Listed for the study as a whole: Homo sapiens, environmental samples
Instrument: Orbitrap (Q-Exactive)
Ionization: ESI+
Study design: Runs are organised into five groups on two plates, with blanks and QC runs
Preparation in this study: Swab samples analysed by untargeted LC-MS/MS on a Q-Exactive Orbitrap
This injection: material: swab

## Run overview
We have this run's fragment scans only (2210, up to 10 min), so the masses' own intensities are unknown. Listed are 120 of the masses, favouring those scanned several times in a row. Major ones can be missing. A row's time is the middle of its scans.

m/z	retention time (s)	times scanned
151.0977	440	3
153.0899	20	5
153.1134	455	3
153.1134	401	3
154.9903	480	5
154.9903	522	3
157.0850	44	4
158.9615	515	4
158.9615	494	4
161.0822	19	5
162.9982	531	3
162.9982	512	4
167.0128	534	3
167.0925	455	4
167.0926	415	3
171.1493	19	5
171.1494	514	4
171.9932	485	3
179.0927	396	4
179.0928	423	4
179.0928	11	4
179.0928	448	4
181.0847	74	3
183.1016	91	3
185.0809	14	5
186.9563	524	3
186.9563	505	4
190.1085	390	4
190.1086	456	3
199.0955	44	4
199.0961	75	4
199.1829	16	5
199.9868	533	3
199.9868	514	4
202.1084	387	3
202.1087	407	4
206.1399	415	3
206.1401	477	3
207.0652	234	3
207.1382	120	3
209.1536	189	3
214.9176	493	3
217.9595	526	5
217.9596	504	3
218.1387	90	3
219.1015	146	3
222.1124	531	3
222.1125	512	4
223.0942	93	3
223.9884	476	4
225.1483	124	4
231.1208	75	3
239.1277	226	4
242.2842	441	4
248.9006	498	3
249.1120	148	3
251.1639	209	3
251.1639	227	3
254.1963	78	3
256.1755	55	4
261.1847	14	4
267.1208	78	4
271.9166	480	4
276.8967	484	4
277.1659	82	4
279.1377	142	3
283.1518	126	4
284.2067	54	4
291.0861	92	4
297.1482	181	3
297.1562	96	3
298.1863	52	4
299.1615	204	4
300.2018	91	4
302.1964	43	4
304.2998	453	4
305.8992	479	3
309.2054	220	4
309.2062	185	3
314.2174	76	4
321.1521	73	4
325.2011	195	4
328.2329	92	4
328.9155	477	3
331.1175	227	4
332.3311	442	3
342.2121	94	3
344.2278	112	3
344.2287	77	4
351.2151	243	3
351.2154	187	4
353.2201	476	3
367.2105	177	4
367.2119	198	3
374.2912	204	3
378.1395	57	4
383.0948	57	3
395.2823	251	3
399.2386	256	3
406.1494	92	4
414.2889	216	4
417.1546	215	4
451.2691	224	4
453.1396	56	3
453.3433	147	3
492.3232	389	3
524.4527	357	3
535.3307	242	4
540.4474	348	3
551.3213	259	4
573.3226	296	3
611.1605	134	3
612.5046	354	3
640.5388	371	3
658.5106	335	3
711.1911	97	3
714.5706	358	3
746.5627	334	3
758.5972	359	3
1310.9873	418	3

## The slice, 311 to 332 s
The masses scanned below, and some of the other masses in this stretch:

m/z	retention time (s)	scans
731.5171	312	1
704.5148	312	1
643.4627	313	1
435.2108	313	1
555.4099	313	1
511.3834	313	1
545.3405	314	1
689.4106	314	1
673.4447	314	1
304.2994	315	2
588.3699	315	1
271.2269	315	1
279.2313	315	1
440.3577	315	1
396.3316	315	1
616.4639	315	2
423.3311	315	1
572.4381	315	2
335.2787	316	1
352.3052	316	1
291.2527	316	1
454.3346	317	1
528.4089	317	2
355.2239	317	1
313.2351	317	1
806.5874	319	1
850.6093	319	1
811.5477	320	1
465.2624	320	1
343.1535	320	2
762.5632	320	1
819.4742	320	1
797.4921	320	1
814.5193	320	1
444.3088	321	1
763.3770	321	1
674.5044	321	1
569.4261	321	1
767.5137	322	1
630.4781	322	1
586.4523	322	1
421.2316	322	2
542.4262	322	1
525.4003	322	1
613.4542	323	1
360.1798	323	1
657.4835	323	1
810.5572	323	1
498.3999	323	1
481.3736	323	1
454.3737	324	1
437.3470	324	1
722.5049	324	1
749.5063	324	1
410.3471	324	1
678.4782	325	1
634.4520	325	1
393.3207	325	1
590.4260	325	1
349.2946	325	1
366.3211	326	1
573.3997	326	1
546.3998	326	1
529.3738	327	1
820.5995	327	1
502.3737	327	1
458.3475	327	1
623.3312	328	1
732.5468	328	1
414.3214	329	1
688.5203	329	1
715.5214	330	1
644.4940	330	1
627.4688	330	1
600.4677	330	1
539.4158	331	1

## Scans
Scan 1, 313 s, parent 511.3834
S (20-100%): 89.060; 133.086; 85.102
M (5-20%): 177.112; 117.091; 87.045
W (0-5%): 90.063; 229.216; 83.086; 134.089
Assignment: Tentatively CCCCCCCCCCOCCOCCOCCOCCOCCOCCOCCOCCO or a related isomer (C26H54O9, [M+H]+). Likely class: Organooxygen compounds.
Annotated peaks:
177.112 C8H17O4+
133.086 C6H13O3+
117.091 C6H13O2+
89.060 C4H9O2+
87.045 C4H7O2+
85.102 C6H13+

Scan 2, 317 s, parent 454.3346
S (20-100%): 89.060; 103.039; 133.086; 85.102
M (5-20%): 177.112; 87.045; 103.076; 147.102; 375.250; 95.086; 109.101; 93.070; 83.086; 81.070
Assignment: Tentatively CCCCCCCCCCOCCOCCOCCOCCOCCOCC(=O)O or a related isomer (C22H44O8, [M+NH4]+).
Annotated peaks:
177.112 C8H17O4+
147.102 C7H15O3+
133.086 C6H13O3+
109.101 C8H13+
103.076 C5H11O2+
103.039 C4H7O3+
95.086 C7H11+
93.070 C7H9+
89.060 C4H9O2+
87.045 C4H7O2+
85.102 C6H13+
83.086 C6H11+
81.070 C6H9+

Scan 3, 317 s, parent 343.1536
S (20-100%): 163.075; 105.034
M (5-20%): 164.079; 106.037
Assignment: [M+H]+ of C20H22O5; best candidate, uncertain: Di(propylene glycol) dibenzoate, CC(COCC(C)OC(=O)c1ccccc1)OC(=O)c1ccccc1. Likely class: Benzene and substituted derivatives.
Annotated peaks:
163.075 C10H11O2+
105.034 C7H5O+
Structure candidates for C20H22O5 [M+H]+, most likely first:
0.61 Di(propylene glycol) dibenzoate, CC(COCC(C)OC(=O)c1ccccc1)OC(=O)c1ccccc1
0.11 2-(2-benzoyloxypropoxy)propyl benzoate, CC(COC(=O)c1ccccc1)OCC(C)OC(=O)c1ccccc1
0.10 3-(3-benzoyloxypropoxy)propyl benzoate, O=C(OCCCOCCCOC(=O)c1ccccc1)c1ccccc1
0.09 2-(1-benzoyloxypropan-2-yloxy)propyl benzoate, CC(COC(=O)c1ccccc1)OC(C)COC(=O)c1ccccc1
0.09 other

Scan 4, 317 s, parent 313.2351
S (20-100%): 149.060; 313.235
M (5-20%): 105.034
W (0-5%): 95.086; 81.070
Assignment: Ion formula C16H34NaO4+; adduct and structure open. Another ion of the same compound would help confirm this.

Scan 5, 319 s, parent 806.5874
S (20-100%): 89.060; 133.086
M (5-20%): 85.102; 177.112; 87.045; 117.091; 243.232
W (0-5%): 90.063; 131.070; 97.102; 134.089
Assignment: Likely formula C39H80O15 ([M+NH4]+, ion C39H84NO15+). Likely class: Organooxygen compounds.
Annotated peaks:
243.232 C15H31O2+
177.112 C8H17O4+
133.086 C6H13O3+
131.070 C6H11O3+
117.091 C6H13O2+
89.060 C4H9O2+
87.045 C4H7O2+
85.102 C6H13+

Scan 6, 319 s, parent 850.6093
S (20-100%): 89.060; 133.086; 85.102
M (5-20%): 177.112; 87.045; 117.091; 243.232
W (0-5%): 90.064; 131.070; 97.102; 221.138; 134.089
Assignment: Tentatively CCCCCCCCCCCOCCOCCOCCOCCOCCOCCOCCOCCOCCOCCOCCOCCOCCOCCOCCO or a related isomer (C41H84O16, [M+NH4]+). Likely class: Organooxygen compounds.
Annotated peaks:
243.232 C15H31O2+
177.112 C8H17O4+
133.086 C6H13O3+
131.070 C6H11O3+
117.091 C6H13O2+
97.102 C7H13+
89.060 C4H9O2+
87.045 C4H7O2+
85.102 C6H13+
Structure candidates for C41H84O16 [M+NH4]+, most likely first:
0.40 CCCCCCCCCCCOCCOCCOCCOCCOCCOCCOCCOCCOCCOCCOCCOCCOCCOCCOCCO
0.60 other

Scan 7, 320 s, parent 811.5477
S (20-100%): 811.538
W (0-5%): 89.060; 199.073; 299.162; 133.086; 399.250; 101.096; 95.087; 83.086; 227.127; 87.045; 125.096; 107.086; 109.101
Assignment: By mass alone: 133.086 C6H13O3+, 125.096 C8H13O+, 109.101 C8H13+, 107.086 C8H11+, 101.096 C6H13O+, 89.060 C4H9O2+, 87.045 C4H7O2+, 83.086 C6H11+. No formula scored well. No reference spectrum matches.

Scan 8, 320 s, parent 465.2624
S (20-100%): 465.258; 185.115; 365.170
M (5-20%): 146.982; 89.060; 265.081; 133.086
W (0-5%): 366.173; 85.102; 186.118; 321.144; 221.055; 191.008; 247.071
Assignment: By mass alone: 133.086 C6H13O3+, 89.060 C4H9O2+, 85.102 C6H13+. No formula scored well. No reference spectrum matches.

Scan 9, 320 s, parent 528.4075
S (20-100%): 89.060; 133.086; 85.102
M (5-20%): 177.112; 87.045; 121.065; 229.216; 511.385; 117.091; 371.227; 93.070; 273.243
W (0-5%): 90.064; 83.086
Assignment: Comes out with scan 1, and the two masses fit one molecule, C26H54O9, as [M+H]+ there and [M+NH4]+ here. Tentatively CCCCCCCCCCOCCOCCOCCOCCOCCOCCOCCOCCO or a related isomer (C26H54O9, [M+NH4]+). Likely class: Organooxygen compounds.
Annotated peaks:
511.385 C26H55O9+ (NH3 lost)
371.227 C16H35O9+
273.243 C16H33O3+
229.216 C14H29O2+
177.112 C8H17O4+
133.086 C6H13O3+
121.065 C8H9O+
117.091 C6H13O2+
93.070 C7H9+
89.060 C4H9O2+
87.045 C4H7O2+
85.102 C6H13+
83.086 C6H11+
Structure candidates for C26H54O9 [M+NH4]+, most likely first:
0.47 CCCCCCCCCCOCCOCCOCCOCCOCCOCCOCCOCCO
0.08 CC(C)CCCCCCCOCCOCCOCCOCCOCCOCCOCCOCCO
0.04 CCCCCC(CCC)COCCOCCOCCOCCOCCOCCOCCOCCO
0.41 other

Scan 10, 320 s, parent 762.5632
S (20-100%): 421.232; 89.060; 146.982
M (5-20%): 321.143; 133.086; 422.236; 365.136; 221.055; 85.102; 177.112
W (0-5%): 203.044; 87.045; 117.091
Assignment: By mass alone: 133.086 C6H13O3+, 89.060 C4H9O2+, 85.102 C6H13+. No formula scored well. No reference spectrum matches.

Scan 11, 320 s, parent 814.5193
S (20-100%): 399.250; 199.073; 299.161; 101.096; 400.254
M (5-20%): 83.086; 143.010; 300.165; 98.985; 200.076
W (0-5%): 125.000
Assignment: Likely Tri(butoxyethyl)phosphate, CCCCOCCOP(=O)(OCCOCCCC)OCCOCCCC (C18H39O7P, [2M+NH4]+). Likely class: Organic phosphoric acids and derivatives. Another ion of the same compound would help confirm this.
Annotated peaks:
399.250 C18H40O7P+
299.161 C12H28O6P+ from *OP(=O)(OCCOCCCC)OCCOCCCC
199.073 C6H16O5P+
143.010 C2H8O5P+
101.096 C6H13O+ from *CCOCCCC
98.985 H4O4P+
83.086 C6H11+

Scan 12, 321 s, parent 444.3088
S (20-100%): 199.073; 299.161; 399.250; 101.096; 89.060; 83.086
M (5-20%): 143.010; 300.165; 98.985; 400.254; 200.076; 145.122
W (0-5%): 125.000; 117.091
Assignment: Likely formula C20H43O7P ([M+NH4]+, ion C20H47NO7P+).
Annotated peaks:
399.250 C18H40O7P+ (C2H7N lost)
299.161 C12H28O6P+
199.073 C6H16O5P+
145.122 C8H17O2+
143.010 C2H8O5P+
125.000 C2H6O4P+
101.096 C6H13O+
98.985 H4O4P+
89.060 C4H9O2+
83.086 C6H11+
Structure candidates for C20H43O7P [M+NH4]+, most likely first:
0.10 CCCCCCOCCOP(=O)(OCCOCCCC)OCCOCCCC (in silico)
0.90 other

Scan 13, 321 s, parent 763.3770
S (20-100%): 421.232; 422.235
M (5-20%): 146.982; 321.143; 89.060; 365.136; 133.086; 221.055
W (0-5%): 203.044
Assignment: By mass alone: 133.086 C6H13O3+, 89.060 C4H9O2+. No formula scored well. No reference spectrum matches.

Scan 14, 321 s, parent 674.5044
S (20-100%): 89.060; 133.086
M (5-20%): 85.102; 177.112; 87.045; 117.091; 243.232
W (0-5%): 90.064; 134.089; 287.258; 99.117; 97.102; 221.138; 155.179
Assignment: Tentatively CCCCCCCCCCCOCCOCCOCCOCCOCCOCCOCCOCCOCCOCCOCCO or a related isomer (C33H68O12, [M+NH4]+). Likely class: Organooxygen compounds.
Annotated peaks:
243.232 C15H31O2+
177.112 C8H17O4+
133.086 C6H13O3+
117.091 C6H13O2+
89.060 C4H9O2+
87.045 C4H7O2+
85.102 C6H13+

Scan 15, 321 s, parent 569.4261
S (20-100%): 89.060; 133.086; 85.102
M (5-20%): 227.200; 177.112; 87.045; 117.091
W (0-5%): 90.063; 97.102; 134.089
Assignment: Tentatively CCCCCCCCCCCOCCOCCOCCOCCOCCOCCOCCOCCOCCO or a related isomer (C29H60O10, [M+H]+). Likely class: Organooxygen compounds.
Annotated peaks:
227.200 C14H27O2+
177.112 C8H17O4+
133.086 C6H13O3+
117.091 C6H13O2+
89.060 C4H9O2+
87.045 C4H7O2+
85.102 C6H13+

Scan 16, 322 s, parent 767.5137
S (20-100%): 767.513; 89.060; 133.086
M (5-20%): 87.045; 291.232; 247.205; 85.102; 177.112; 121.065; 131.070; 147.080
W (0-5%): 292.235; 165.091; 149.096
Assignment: By mass alone: 149.096 C10H13O+, 133.086 C6H13O3+, 131.070 C6H11O3+, 121.065 C8H9O+, 89.060 C4H9O2+, 87.045 C4H7O2+, 85.102 C6H13+. No formula scored well. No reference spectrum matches.

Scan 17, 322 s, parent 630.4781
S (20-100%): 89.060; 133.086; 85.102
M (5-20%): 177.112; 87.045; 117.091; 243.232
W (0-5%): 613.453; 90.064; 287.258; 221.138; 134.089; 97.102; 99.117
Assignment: Tentatively CCCCCCCCCCCOCCOCCOCCOCCOCCOCCOCCOCCOCCOCCO or a related isomer (C31H64O11, [M+NH4]+). Likely class: Organooxygen compounds.
Annotated peaks:
613.453 C31H65O11+ (NH3 lost)
287.258 C17H35O3+
243.232 C15H31O2+
221.138 C10H21O5+
177.112 C8H17O4+
133.086 C6H13O3+
117.091 C6H13O2+
89.060 C4H9O2+
87.045 C4H7O2+
85.102 C6H13+

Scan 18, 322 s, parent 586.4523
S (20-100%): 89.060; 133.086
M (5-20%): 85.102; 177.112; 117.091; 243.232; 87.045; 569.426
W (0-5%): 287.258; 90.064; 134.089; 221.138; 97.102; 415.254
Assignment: Elutes with scan 15, and the two masses fit one molecule, C29H60O10, as [M+H]+ there and [M+NH4]+ here. Tentatively CCCCCCCCCCCOCCOCCOCCOCCOCCOCCOCCOCCOCCO or a related isomer (C29H60O10, [M+NH4]+). Likely class: Organooxygen compounds.
Annotated peaks:
569.426 C29H61O10+ (NH3 lost)
287.258 C17H35O3+
243.232 C15H31O2+
177.112 C8H17O4+
133.086 C6H13O3+
117.091 C6H13O2+
89.060 C4H9O2+
87.045 C4H7O2+
85.102 C6H13+

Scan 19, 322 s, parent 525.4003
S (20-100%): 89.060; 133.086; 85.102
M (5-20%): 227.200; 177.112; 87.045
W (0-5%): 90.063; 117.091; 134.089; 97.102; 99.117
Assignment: Tentative composition C27H57O9+. Likely class: Organooxygen compounds.
Annotated peaks:
227.200 C14H27O2+
177.112 C8H17O4+
133.086 C6H13O3+
117.091 C6H13O2+
89.060 C4H9O2+
87.045 C4H7O2+
85.102 C6H13+

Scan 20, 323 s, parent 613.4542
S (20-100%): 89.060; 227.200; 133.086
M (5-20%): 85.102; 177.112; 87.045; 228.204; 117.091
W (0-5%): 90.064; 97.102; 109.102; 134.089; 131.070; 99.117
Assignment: Tentatively CCCCCCCCCCCOCCOCCOCCOCCOCCOCCOCCOCCOCCOCCO or a related isomer (C31H64O11, [M+H]+).
Annotated peaks:
227.200 C14H27O2+
177.112 C8H17O4+
133.086 C6H13O3+
117.091 C6H13O2+
97.102 C7H13+
89.060 C4H9O2+
87.045 C4H7O2+
85.102 C6H13+

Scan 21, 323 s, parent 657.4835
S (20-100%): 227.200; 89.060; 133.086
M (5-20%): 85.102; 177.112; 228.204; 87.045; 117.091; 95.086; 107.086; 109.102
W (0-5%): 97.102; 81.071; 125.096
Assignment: By mass alone: 133.086 C6H13O3+, 117.091 C6H13O2+, 109.102 C8H13+, 107.086 C8H11+, 95.086 C7H11+, 89.060 C4H9O2+, 87.045 C4H7O2+, 85.102 C6H13+. No formula scored well. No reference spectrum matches.

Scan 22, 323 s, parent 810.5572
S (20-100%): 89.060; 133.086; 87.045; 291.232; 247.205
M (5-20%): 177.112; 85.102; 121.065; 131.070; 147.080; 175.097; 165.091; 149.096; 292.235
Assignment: Tentatively CCCCCCCCCc1ccc(OCCOCCOCCOCCOCCOCCOCCOCCOCCOCCOCCOCCOCCO)cc1 or a related isomer (C41H76O14, [M+NH4]+). Likely class: Phenol ethers.
Annotated peaks:
291.232 C19H31O2+
247.205 C17H27O+
177.112 C8H17O4+
175.097 C8H15O4+
165.091 C10H13O2+
149.096 C10H13O+
147.080 C10H11O+
133.086 C6H13O3+
131.070 C6H11O3+
121.065 C8H9O+
89.060 C4H9O2+
87.045 C4H7O2+
85.102 C6H13+
Structure candidates for C41H76O14 [M+NH4]+, most likely first:
0.23 CCCCCCCCCc1ccc(OCCOCCOCCOCCOCCOCCOCCOCCOCCOCCOCCOCCOCCO)cc1
0.05 CCCCCCC(C)(C)c1ccc(OCCOCCOCCOCCOCCOCCOCCOCCOCCOCCOCCOCCOCCO)cc1
0.05 CCC(C)CCC(CC)c1ccc(OCCOCCOCCOCCOCCOCCOCCOCCOCCOCCOCCOCCOCCO)cc1
0.03 CCCCCC(C)(CC)c1ccc(OCCOCCOCCOCCOCCOCCOCCOCCOCCOCCOCCOCCOCCO)cc1
0.64 other

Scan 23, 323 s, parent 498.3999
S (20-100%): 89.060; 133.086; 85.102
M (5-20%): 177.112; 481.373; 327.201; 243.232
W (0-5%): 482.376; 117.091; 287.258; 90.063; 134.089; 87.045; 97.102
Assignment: Tentatively CCCCCCCCCCCOCCOCCOCCOCCOCCOCCOCCO or a related isomer (C25H52O8, [M+NH4]+). Likely class: Organooxygen compounds.
Annotated peaks:
481.373 C25H53O8+ (NH3 lost)
327.201 C14H31O8+
243.232 C15H31O2+
177.112 C8H17O4+
133.086 C6H13O3+
117.091 C6H13O2+
89.060 C4H9O2+
85.102 C6H13+

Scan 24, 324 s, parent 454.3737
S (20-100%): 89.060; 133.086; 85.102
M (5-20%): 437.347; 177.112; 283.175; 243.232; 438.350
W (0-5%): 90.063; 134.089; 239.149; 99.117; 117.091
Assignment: Tentatively CCCCCCCCCCCOCCOCCOCCOCCOCCOCCO or a related isomer (C23H48O7, [M+NH4]+). Likely class: Organooxygen compounds.
Annotated peaks:
437.347 C23H49O7+ (NH3 lost)
283.175 C12H27O7+
243.232 C15H31O2+
177.112 C8H17O4+
133.086 C6H13O3+
89.060 C4H9O2+
85.102 C6H13+

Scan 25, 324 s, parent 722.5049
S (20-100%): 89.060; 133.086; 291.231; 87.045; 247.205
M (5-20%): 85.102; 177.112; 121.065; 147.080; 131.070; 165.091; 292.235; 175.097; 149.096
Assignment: Tentatively CCCCCCCCCc1ccc(OCCOCCOCCOCCOCCOCCOCCOCCOCCOCCOCCO)cc1 or a related isomer (C37H68O12, [M+NH4]+). Likely class: Phenol ethers.
Annotated peaks:
291.231 C19H31O2+
247.205 C17H27O+
177.112 C8H17O4+
175.097 C8H15O4+
165.091 C10H13O2+
149.096 C10H13O+
147.080 C10H11O+
133.086 C6H13O3+
131.070 C6H11O3+
121.065 C8H9O+
89.060 C4H9O2+
87.045 C4H7O2+
85.102 C6H13+
Structure candidates for C37H68O12 [M+NH4]+, most likely first:
0.34 CCCCCCCCCc1ccc(OCCOCCOCCOCCOCCOCCOCCOCCOCCOCCOCCO)cc1
0.09 CCCCCCC(C)(C)c1ccc(OCCOCCOCCOCCOCCOCCOCCOCCOCCOCCOCCO)cc1
0.04 CCC(C)CCC(CC)c1ccc(OCCOCCOCCOCCOCCOCCOCCOCCOCCOCCOCCO)cc1
0.53 other

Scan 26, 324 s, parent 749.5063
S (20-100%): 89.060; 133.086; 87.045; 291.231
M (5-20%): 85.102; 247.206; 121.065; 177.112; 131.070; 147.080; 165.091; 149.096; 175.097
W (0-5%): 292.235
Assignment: Tentatively CCCCCCCCCc1ccc(OCCOCCOCCOCCOCCOCCOCCOCCOCCOCCOCCOCCO)cc1 or a related isomer (C39H72O13, [M+H]+).
Annotated peaks:
291.231 C19H31O2+
247.206 C17H27O+
177.112 C8H17O4+
175.097 C8H15O4+
165.091 C10H13O2+
149.096 C10H13O+
147.080 C10H11O+
133.086 C6H13O3+
131.070 C6H11O3+
121.065 C8H9O+
89.060 C4H9O2+
87.045 C4H7O2+
85.102 C6H13+
Structure candidates for C39H72O13 [M+H]+, most likely first:
0.38 CCCCCCCCCc1ccc(OCCOCCOCCOCCOCCOCCOCCOCCOCCOCCOCCOCCO)cc1
0.62 other

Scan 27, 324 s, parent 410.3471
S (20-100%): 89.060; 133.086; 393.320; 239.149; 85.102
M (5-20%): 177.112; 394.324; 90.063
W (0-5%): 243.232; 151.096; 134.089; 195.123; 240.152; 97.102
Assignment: Tentatively 2-[2-[2-[2-(2-undecoxyethoxy)ethoxy]ethoxy]ethoxy]ethanol, CCCCCCCCCCCOCCOCCOCCOCCOCCO or a related isomer (C21H44O6, [M+NH4]+). Likely class: Organooxygen compounds.
Annotated peaks:
393.320 C21H45O6+ (NH3 lost)
239.149 C10H23O6+
195.123 C8H19O5+
151.096 C6H15O4+
85.102 C6H13+

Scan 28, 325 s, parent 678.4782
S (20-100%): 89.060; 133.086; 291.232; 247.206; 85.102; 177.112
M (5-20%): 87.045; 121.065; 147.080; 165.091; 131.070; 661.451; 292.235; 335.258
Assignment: Tentatively CCCCCCCCCc1ccc(OCCOCCOCCOCCOCCOCCOCCOCCOCCOCCO)cc1 or a related isomer (C35H64O11, [M+NH4]+). Likely class: Phenol ethers.
Annotated peaks:
661.451 C35H65O11+ (NH3 lost)
335.258 C21H35O3+
291.232 C19H31O2+
247.206 C17H27O+
177.112 C8H17O4+
165.091 C10H13O2+
147.080 C10H11O+
133.086 C6H13O3+
131.070 C6H11O3+
121.065 C8H9O+
89.060 C4H9O2+
87.045 C4H7O2+
85.102 C6H13+
Structure candidates for C35H64O11 [M+NH4]+, most likely first:
0.18 CCCCCCCCCc1ccc(OCCOCCOCCOCCOCCOCCOCCOCCOCCOCCO)cc1
0.14 CCCCCCC(C)(C)c1ccc(OCCOCCOCCOCCOCCOCCOCCOCCOCCOCCO)cc1
0.06 CC(C)CC(C)CC(C)c1ccc(OCCOCCOCCOCCOCCOCCOCCOCCOCCOCCO)cc1
0.62 other

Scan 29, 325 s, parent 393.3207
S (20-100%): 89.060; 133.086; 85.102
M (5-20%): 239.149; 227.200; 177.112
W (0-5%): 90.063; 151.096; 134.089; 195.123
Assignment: Appears at about the same time as scan 27, and together they fit one molecule, C21H44O6, as [M+NH4]+ there and [M+H]+ here. Tentatively 2-[2-[2-[2-(2-undecoxyethoxy)ethoxy]ethoxy]ethoxy]ethanol, CCCCCCCCCCCOCCOCCOCCOCCOCCO or a related isomer (C21H44O6, [M+H]+). Likely class: Organooxygen compounds.
Annotated peaks:
239.149 C10H23O6+
85.102 C6H13+

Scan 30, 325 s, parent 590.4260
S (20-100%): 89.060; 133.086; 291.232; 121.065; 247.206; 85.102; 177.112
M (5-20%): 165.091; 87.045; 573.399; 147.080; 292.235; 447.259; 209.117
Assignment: Tentatively CCCCCCCCCc1ccc(OCCOCCOCCOCCOCCOCCOCCOCCO)cc1 or a related isomer (C31H56O9, [M+NH4]+). Likely class: Phenol ethers.
Annotated peaks:
573.399 C31H57O9+ (NH3 lost)
447.259 C22H39O9+
291.232 C19H31O2+
247.206 C17H27O+
209.117 C12H17O3+
165.091 C10H13O2+
147.080 C10H11O+
121.065 C8H9O+
87.045 C4H7O2+
85.102 C6H13+
Structure candidates for C31H56O9 [M+NH4]+, most likely first:
0.30 CCCCCCCCCc1ccc(OCCOCCOCCOCCOCCOCCOCCOCCO)cc1
0.20 CCCCCCC(C)(C)c1ccc(OCCOCCOCCOCCOCCOCCOCCOCCO)cc1
0.50 other

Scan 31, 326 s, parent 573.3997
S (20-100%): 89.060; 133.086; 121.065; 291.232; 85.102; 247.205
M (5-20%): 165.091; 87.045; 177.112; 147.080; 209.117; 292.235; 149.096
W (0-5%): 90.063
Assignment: Comes out with scan 30, and together they fit one molecule, C31H56O9, as [M+NH4]+ there and [M+H]+ here. Tentatively CCCCCCCCCc1ccc(OCCOCCOCCOCCOCCOCCOCCOCCO)cc1 or a related isomer (C31H56O9, [M+H]+). Likely class: Phenol ethers.
Annotated peaks:
291.232 C19H31O2+
247.205 C17H27O+
209.117 C12H17O3+
165.091 C10H13O2+
149.096 C10H13O+
147.080 C10H11O+
121.065 C8H9O+
87.045 C4H7O2+
85.102 C6H13+
Structure candidates for C31H56O9 [M+H]+, most likely first:
0.25 CCCCCCCCCc1ccc(OCCOCCOCCOCCOCCOCCOCCOCCO)cc1
0.06 CCCCCCC(C)(C)c1ccc(OCCOCCOCCOCCOCCOCCOCCOCCO)cc1
0.03 CCC(C)CCC(CC)c1ccc(OCCOCCOCCOCCOCCOCCOCCOCCO)cc1
0.66 other

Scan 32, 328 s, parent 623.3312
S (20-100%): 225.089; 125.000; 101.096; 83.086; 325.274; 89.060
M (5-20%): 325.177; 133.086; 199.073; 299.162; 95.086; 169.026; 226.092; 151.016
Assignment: By mass alone: 133.086 C6H13O3+, 101.096 C6H13O+, 95.086 C7H11+, 89.060 C4H9O2+, 83.086 C6H11+. No formula scored well. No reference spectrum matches.

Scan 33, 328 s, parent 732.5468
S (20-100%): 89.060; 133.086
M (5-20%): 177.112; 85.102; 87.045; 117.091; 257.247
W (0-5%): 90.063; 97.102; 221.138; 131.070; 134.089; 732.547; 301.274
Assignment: Tentatively CCCCCCCCCCCCOCCOCCOCCOCCOCCOCCOCCOCCOCCOCCOCCOCCO or a related isomer (C36H74O13, [M+NH4]+). Likely class: Organooxygen compounds.
Annotated peaks:
732.547 precursor
257.247 C16H33O2+
221.138 C10H21O5+
177.112 C8H17O4+
133.086 C6H13O3+
117.091 C6H13O2+
97.102 C7H13+
89.060 C4H9O2+
87.045 C4H7O2+
85.102 C6H13+

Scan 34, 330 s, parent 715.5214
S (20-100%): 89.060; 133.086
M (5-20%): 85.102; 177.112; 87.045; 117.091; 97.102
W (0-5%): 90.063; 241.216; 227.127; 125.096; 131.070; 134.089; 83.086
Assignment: Appears at about the same time as scan 33, and the two masses fit one molecule, C36H74O13, as [M+NH4]+ there and [M+H]+ here. That would make the ion C36H75O13+.
Annotated peaks:
241.216 C15H29O2+
227.127 C12H19O4+
177.112 C8H17O4+
133.086 C6H13O3+
117.091 C6H13O2+
97.102 C7H13+
89.060 C4H9O2+
87.045 C4H7O2+
85.102 C6H13+

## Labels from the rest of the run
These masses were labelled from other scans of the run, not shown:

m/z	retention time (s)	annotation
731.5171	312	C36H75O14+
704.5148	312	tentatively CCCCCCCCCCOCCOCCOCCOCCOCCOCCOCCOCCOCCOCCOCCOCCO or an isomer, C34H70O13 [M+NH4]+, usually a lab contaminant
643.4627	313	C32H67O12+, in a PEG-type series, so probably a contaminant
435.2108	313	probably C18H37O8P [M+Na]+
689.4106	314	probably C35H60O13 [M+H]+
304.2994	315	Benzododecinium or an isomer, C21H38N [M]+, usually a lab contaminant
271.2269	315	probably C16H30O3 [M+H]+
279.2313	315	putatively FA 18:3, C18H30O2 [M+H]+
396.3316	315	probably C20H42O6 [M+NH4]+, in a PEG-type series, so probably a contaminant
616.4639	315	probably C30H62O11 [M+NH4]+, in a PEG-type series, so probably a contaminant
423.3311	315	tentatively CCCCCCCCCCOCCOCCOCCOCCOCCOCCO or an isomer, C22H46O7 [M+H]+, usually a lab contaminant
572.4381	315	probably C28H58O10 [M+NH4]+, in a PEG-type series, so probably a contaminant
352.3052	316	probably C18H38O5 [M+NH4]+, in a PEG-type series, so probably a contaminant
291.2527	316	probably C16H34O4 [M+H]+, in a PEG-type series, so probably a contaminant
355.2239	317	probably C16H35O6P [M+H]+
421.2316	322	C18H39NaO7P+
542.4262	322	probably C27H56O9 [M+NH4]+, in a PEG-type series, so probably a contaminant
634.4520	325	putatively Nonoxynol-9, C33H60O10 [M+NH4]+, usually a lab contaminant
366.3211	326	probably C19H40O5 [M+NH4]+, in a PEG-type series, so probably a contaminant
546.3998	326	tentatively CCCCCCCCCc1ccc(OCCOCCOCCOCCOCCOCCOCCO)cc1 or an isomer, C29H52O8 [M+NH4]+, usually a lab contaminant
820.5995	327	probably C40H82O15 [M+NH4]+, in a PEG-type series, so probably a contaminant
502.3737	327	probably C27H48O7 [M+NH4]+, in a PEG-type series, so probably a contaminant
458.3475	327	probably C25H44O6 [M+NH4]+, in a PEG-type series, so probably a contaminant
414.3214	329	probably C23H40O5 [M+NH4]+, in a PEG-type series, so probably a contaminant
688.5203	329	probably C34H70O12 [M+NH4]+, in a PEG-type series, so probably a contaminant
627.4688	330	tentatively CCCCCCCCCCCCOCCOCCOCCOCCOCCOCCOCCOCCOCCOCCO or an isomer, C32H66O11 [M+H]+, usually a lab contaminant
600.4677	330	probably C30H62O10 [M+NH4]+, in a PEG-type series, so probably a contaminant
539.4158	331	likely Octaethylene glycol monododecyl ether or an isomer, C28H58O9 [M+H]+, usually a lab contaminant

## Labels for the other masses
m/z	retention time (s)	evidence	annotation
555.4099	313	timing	probably [M+H]+ of the molecule that gives 572.4381 (C28H58O10), in a PEG-type series, so probably a contaminant
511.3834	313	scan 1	tentatively CCCCCCCCCCOCCOCCOCCOCCOCCOCCOCCOCCO or an isomer, C26H54O9 [M+H]+, usually a lab contaminant
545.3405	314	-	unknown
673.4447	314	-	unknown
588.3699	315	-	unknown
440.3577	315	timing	probably [M+NH4]+ of the molecule that gives 423.3311 (tentatively CCCCCCCCCCOCCOCCOCCOCCOCCOCCO or an isomer), usually a lab contaminant
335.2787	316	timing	probably [M+H]+ of the molecule that gives 352.3052 (C18H38O5), in a PEG-type series, so probably a contaminant
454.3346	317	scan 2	tentatively CCCCCCCCCCOCCOCCOCCOCCOCCOCC(=O)O or an isomer, C22H44O8 [M+NH4]+, usually a lab contaminant
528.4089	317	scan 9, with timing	probably [M+NH4]+ of the molecule that gives 511.3834 (tentatively CCCCCCCCCCOCCOCCOCCOCCOCCOCCOCCOCCO or an isomer), usually a lab contaminant
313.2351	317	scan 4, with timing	probably [M+Na]+ of the molecule that gives 291.2527 (C16H34O4), in a PEG-type series, so probably a contaminant
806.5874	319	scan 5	probably C39H80O15 [M+NH4]+
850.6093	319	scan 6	tentatively CCCCCCCCCCCOCCOCCOCCOCCOCCOCCOCCOCCOCCOCCOCCOCCOCCOCCOCCO or an isomer, C41H84O16 [M+NH4]+, usually a lab contaminant
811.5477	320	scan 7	unknown
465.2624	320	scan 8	unknown
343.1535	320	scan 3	tentatively Di(propylene glycol) dibenzoate, C20H22O5 [M+H]+, usually a lab contaminant
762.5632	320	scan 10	unknown
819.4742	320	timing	probably [2M+Na]+ of the molecule that gives 814.5193 (likely Tri(butoxyethyl)phosphate), usually a lab contaminant
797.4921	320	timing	probably [2M+H]+ of the molecule that gives 814.5193 (likely Tri(butoxyethyl)phosphate), usually a lab contaminant
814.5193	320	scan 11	likely Tri(butoxyethyl)phosphate, C18H39O7P [2M+NH4]+, usually a lab contaminant
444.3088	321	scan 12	probably C20H43O7P [M+NH4]+
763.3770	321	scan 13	unknown
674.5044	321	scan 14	tentatively CCCCCCCCCCCOCCOCCOCCOCCOCCOCCOCCOCCOCCOCCOCCO or an isomer, C33H68O12 [M+NH4]+, usually a lab contaminant
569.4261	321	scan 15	tentatively CCCCCCCCCCCOCCOCCOCCOCCOCCOCCOCCOCCOCCO or an isomer, C29H60O10 [M+H]+, usually a lab contaminant
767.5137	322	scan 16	unknown
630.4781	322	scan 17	tentatively CCCCCCCCCCCOCCOCCOCCOCCOCCOCCOCCOCCOCCOCCO or an isomer, C31H64O11 [M+NH4]+, usually a lab contaminant
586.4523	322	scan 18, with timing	probably [M+NH4]+ of the molecule that gives 569.4261 (tentatively CCCCCCCCCCCOCCOCCOCCOCCOCCOCCOCCOCCOCCO or an isomer), usually a lab contaminant
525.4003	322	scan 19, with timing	probably [M+H]+ of the molecule that gives 542.4262 (C27H56O9), in a PEG-type series, so probably a contaminant
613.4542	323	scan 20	tentatively CCCCCCCCCCCOCCOCCOCCOCCOCCOCCOCCOCCOCCOCCO or an isomer, C31H64O11 [M+H]+, usually a lab contaminant
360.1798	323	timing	probably [M+NH4]+ of the molecule that gives 343.1535 (tentatively Di(propylene glycol) dibenzoate), usually a lab contaminant
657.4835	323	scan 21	unknown
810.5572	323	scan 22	tentatively CCCCCCCCCc1ccc(OCCOCCOCCOCCOCCOCCOCCOCCOCCOCCOCCOCCOCCO)cc1 or an isomer, C41H76O14 [M+NH4]+, usually a lab contaminant
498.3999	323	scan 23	tentatively CCCCCCCCCCCOCCOCCOCCOCCOCCOCCOCCO or an isomer, C25H52O8 [M+NH4]+, usually a lab contaminant
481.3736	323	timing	probably [M+H]+ of the molecule that gives 498.3999 (tentatively CCCCCCCCCCCOCCOCCOCCOCCOCCOCCOCCO or an isomer), usually a lab contaminant
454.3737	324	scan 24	tentatively CCCCCCCCCCCOCCOCCOCCOCCOCCOCCO or an isomer, C23H48O7 [M+NH4]+, usually a lab contaminant
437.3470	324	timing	probably [M+H]+ of the molecule that gives 454.3737 (tentatively CCCCCCCCCCCOCCOCCOCCOCCOCCOCCO or an isomer), usually a lab contaminant
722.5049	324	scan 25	tentatively CCCCCCCCCc1ccc(OCCOCCOCCOCCOCCOCCOCCOCCOCCOCCOCCO)cc1 or an isomer, C37H68O12 [M+NH4]+, usually a lab contaminant
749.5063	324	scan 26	tentatively CCCCCCCCCc1ccc(OCCOCCOCCOCCOCCOCCOCCOCCOCCOCCOCCOCCO)cc1 or an isomer, C39H72O13 [M+H]+, usually a lab contaminant
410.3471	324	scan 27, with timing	probably [M+NH4]+ of the molecule that gives 393.3207 (C21H44O6), usually a lab contaminant
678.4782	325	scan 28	tentatively CCCCCCCCCc1ccc(OCCOCCOCCOCCOCCOCCOCCOCCOCCOCCO)cc1 or an isomer, C35H64O11 [M+NH4]+, usually a lab contaminant
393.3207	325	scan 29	tentatively 2-[2-[2-[2-(2-undecoxyethoxy)ethoxy]ethoxy]ethoxy]ethanol or an isomer, C21H44O6 [M+H]+, usually a lab contaminant
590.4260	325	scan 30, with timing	probably [M+NH4]+ of the molecule that gives 573.3997 (tentatively CCCCCCCCCc1ccc(OCCOCCOCCOCCOCCOCCOCCOCCO)cc1 or an isomer), usually a lab contaminant
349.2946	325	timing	probably [M+H]+ of the molecule that gives 366.3211 (C19H40O5), in a PEG-type series, so probably a contaminant
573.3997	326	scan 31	tentatively CCCCCCCCCc1ccc(OCCOCCOCCOCCOCCOCCOCCOCCO)cc1 or an isomer, C31H56O9 [M+H]+, usually a lab contaminant
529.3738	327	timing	probably [M+H]+ of the molecule that gives 546.3998 (tentatively CCCCCCCCCc1ccc(OCCOCCOCCOCCOCCOCCOCCO)cc1 or an isomer), usually a lab contaminant
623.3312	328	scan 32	unknown
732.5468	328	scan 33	tentatively CCCCCCCCCCCCOCCOCCOCCOCCOCCOCCOCCOCCOCCOCCOCCOCCO or an isomer, C36H74O13 [M+NH4]+, usually a lab contaminant
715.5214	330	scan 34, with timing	probably [M+H]+ of the molecule that gives 732.5468 (C36H74O13), usually a lab contaminant
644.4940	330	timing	probably [M+NH4]+ of the molecule that gives 627.4688 (tentatively CCCCCCCCCCCCOCCOCCOCCOCCOCCOCCOCCOCCOCCOCCO or an isomer), usually a lab contaminant

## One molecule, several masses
- At 313 s, 2 masses probably come from one molecule, tentatively CCCCCCCCCCOCCOCCOCCOCCOCCOCCOCCOCCO or an isomer (C26H54O9), usually a lab contaminant: 511.3834 [M+H]+ and 528.4089 [M+NH4]+.
- At 315 s, 2 masses probably come from one molecule, tentatively CCCCCCCCCCOCCOCCOCCOCCOCCOCCO or an isomer (C22H46O7), usually a lab contaminant: 423.3311 [M+H]+ and 440.3577 [M+NH4]+.
- At 315 s, 2 masses probably come from one molecule, C28H58O10, in a PEG-type series, so probably a contaminant: 572.4381 [M+NH4]+ and 555.4099 [M+H]+.
- At 316 s, 2 masses probably come from one molecule, C18H38O5, in a PEG-type series, so probably a contaminant: 352.3052 [M+NH4]+ and 335.2787 [M+H]+.
- At 316 s, 2 masses probably come from one molecule, C16H34O4, in a PEG-type series, so probably a contaminant: 291.2527 [M+H]+ and 313.2351 [M+Na]+.
- At 320 s, 2 masses probably come from one molecule, tentatively Di(propylene glycol) dibenzoate (C20H22O5), usually a lab contaminant: 343.1535 [M+H]+ and 360.1798 [M+NH4]+.
- At 320 s, 3 masses probably come from one molecule, likely Tri(butoxyethyl)phosphate (C18H39O7P), usually a lab contaminant: 814.5193 [2M+NH4]+, 797.4921 [2M+H]+ and 819.4742 [2M+Na]+.
- At 321 s, 2 masses probably come from one molecule, tentatively CCCCCCCCCCCOCCOCCOCCOCCOCCOCCOCCOCCOCCO or an isomer (C29H60O10), usually a lab contaminant: 569.4261 [M+H]+ and 586.4523 [M+NH4]+.
- At 322 s, 2 masses probably come from one molecule, C27H56O9, in a PEG-type series, so probably a contaminant: 542.4262 [M+NH4]+ and 525.4003 [M+H]+.
- At 323 s, 2 masses probably come from one molecule, tentatively CCCCCCCCCCCOCCOCCOCCOCCOCCOCCOCCO or an isomer (C25H52O8), usually a lab contaminant: 498.3999 [M+NH4]+ and 481.3736 [M+H]+.
- At 324 s, 2 masses probably come from one molecule, tentatively CCCCCCCCCCCOCCOCCOCCOCCOCCOCCO or an isomer (C23H48O7), usually a lab contaminant: 454.3737 [M+NH4]+ and 437.3470 [M+H]+.
- At 325 s, 2 masses probably come from one molecule, tentatively 2-[2-[2-[2-(2-undecoxyethoxy)ethoxy]ethoxy]ethoxy]ethanol or an isomer (C21H44O6), usually a lab contaminant: 393.3207 [M+H]+ and 410.3471 [M+NH4]+.
- At 326 s, 2 masses probably come from one molecule, C19H40O5, in a PEG-type series, so probably a contaminant: 366.3211 [M+NH4]+ and 349.2946 [M+H]+.
- At 326 s, 2 masses probably come from one molecule, tentatively CCCCCCCCCc1ccc(OCCOCCOCCOCCOCCOCCOCCOCCO)cc1 or an isomer (C31H56O9), usually a lab contaminant: 573.3997 [M+H]+ and 590.4260 [M+NH4]+.
- At 326 s, 2 masses probably come from one molecule, tentatively CCCCCCCCCc1ccc(OCCOCCOCCOCCOCCOCCOCCO)cc1 or an isomer (C29H52O8), usually a lab contaminant: 546.3998 [M+NH4]+ and 529.3738 [M+H]+.
- At 328 s, 2 masses probably come from one molecule, tentatively CCCCCCCCCCCCOCCOCCOCCOCCOCCOCCOCCOCCOCCOCCOCCOCCO or an isomer (C36H74O13), usually a lab contaminant: 732.5468 [M+NH4]+ and 715.5214 [M+H]+.
- At 330 s, 2 masses probably come from one molecule, tentatively CCCCCCCCCCCCOCCOCCOCCOCCOCCOCCOCCOCCOCCOCCO or an isomer (C32H66O11), usually a lab contaminant: 627.4688 [M+H]+ and 644.4940 [M+NH4]+.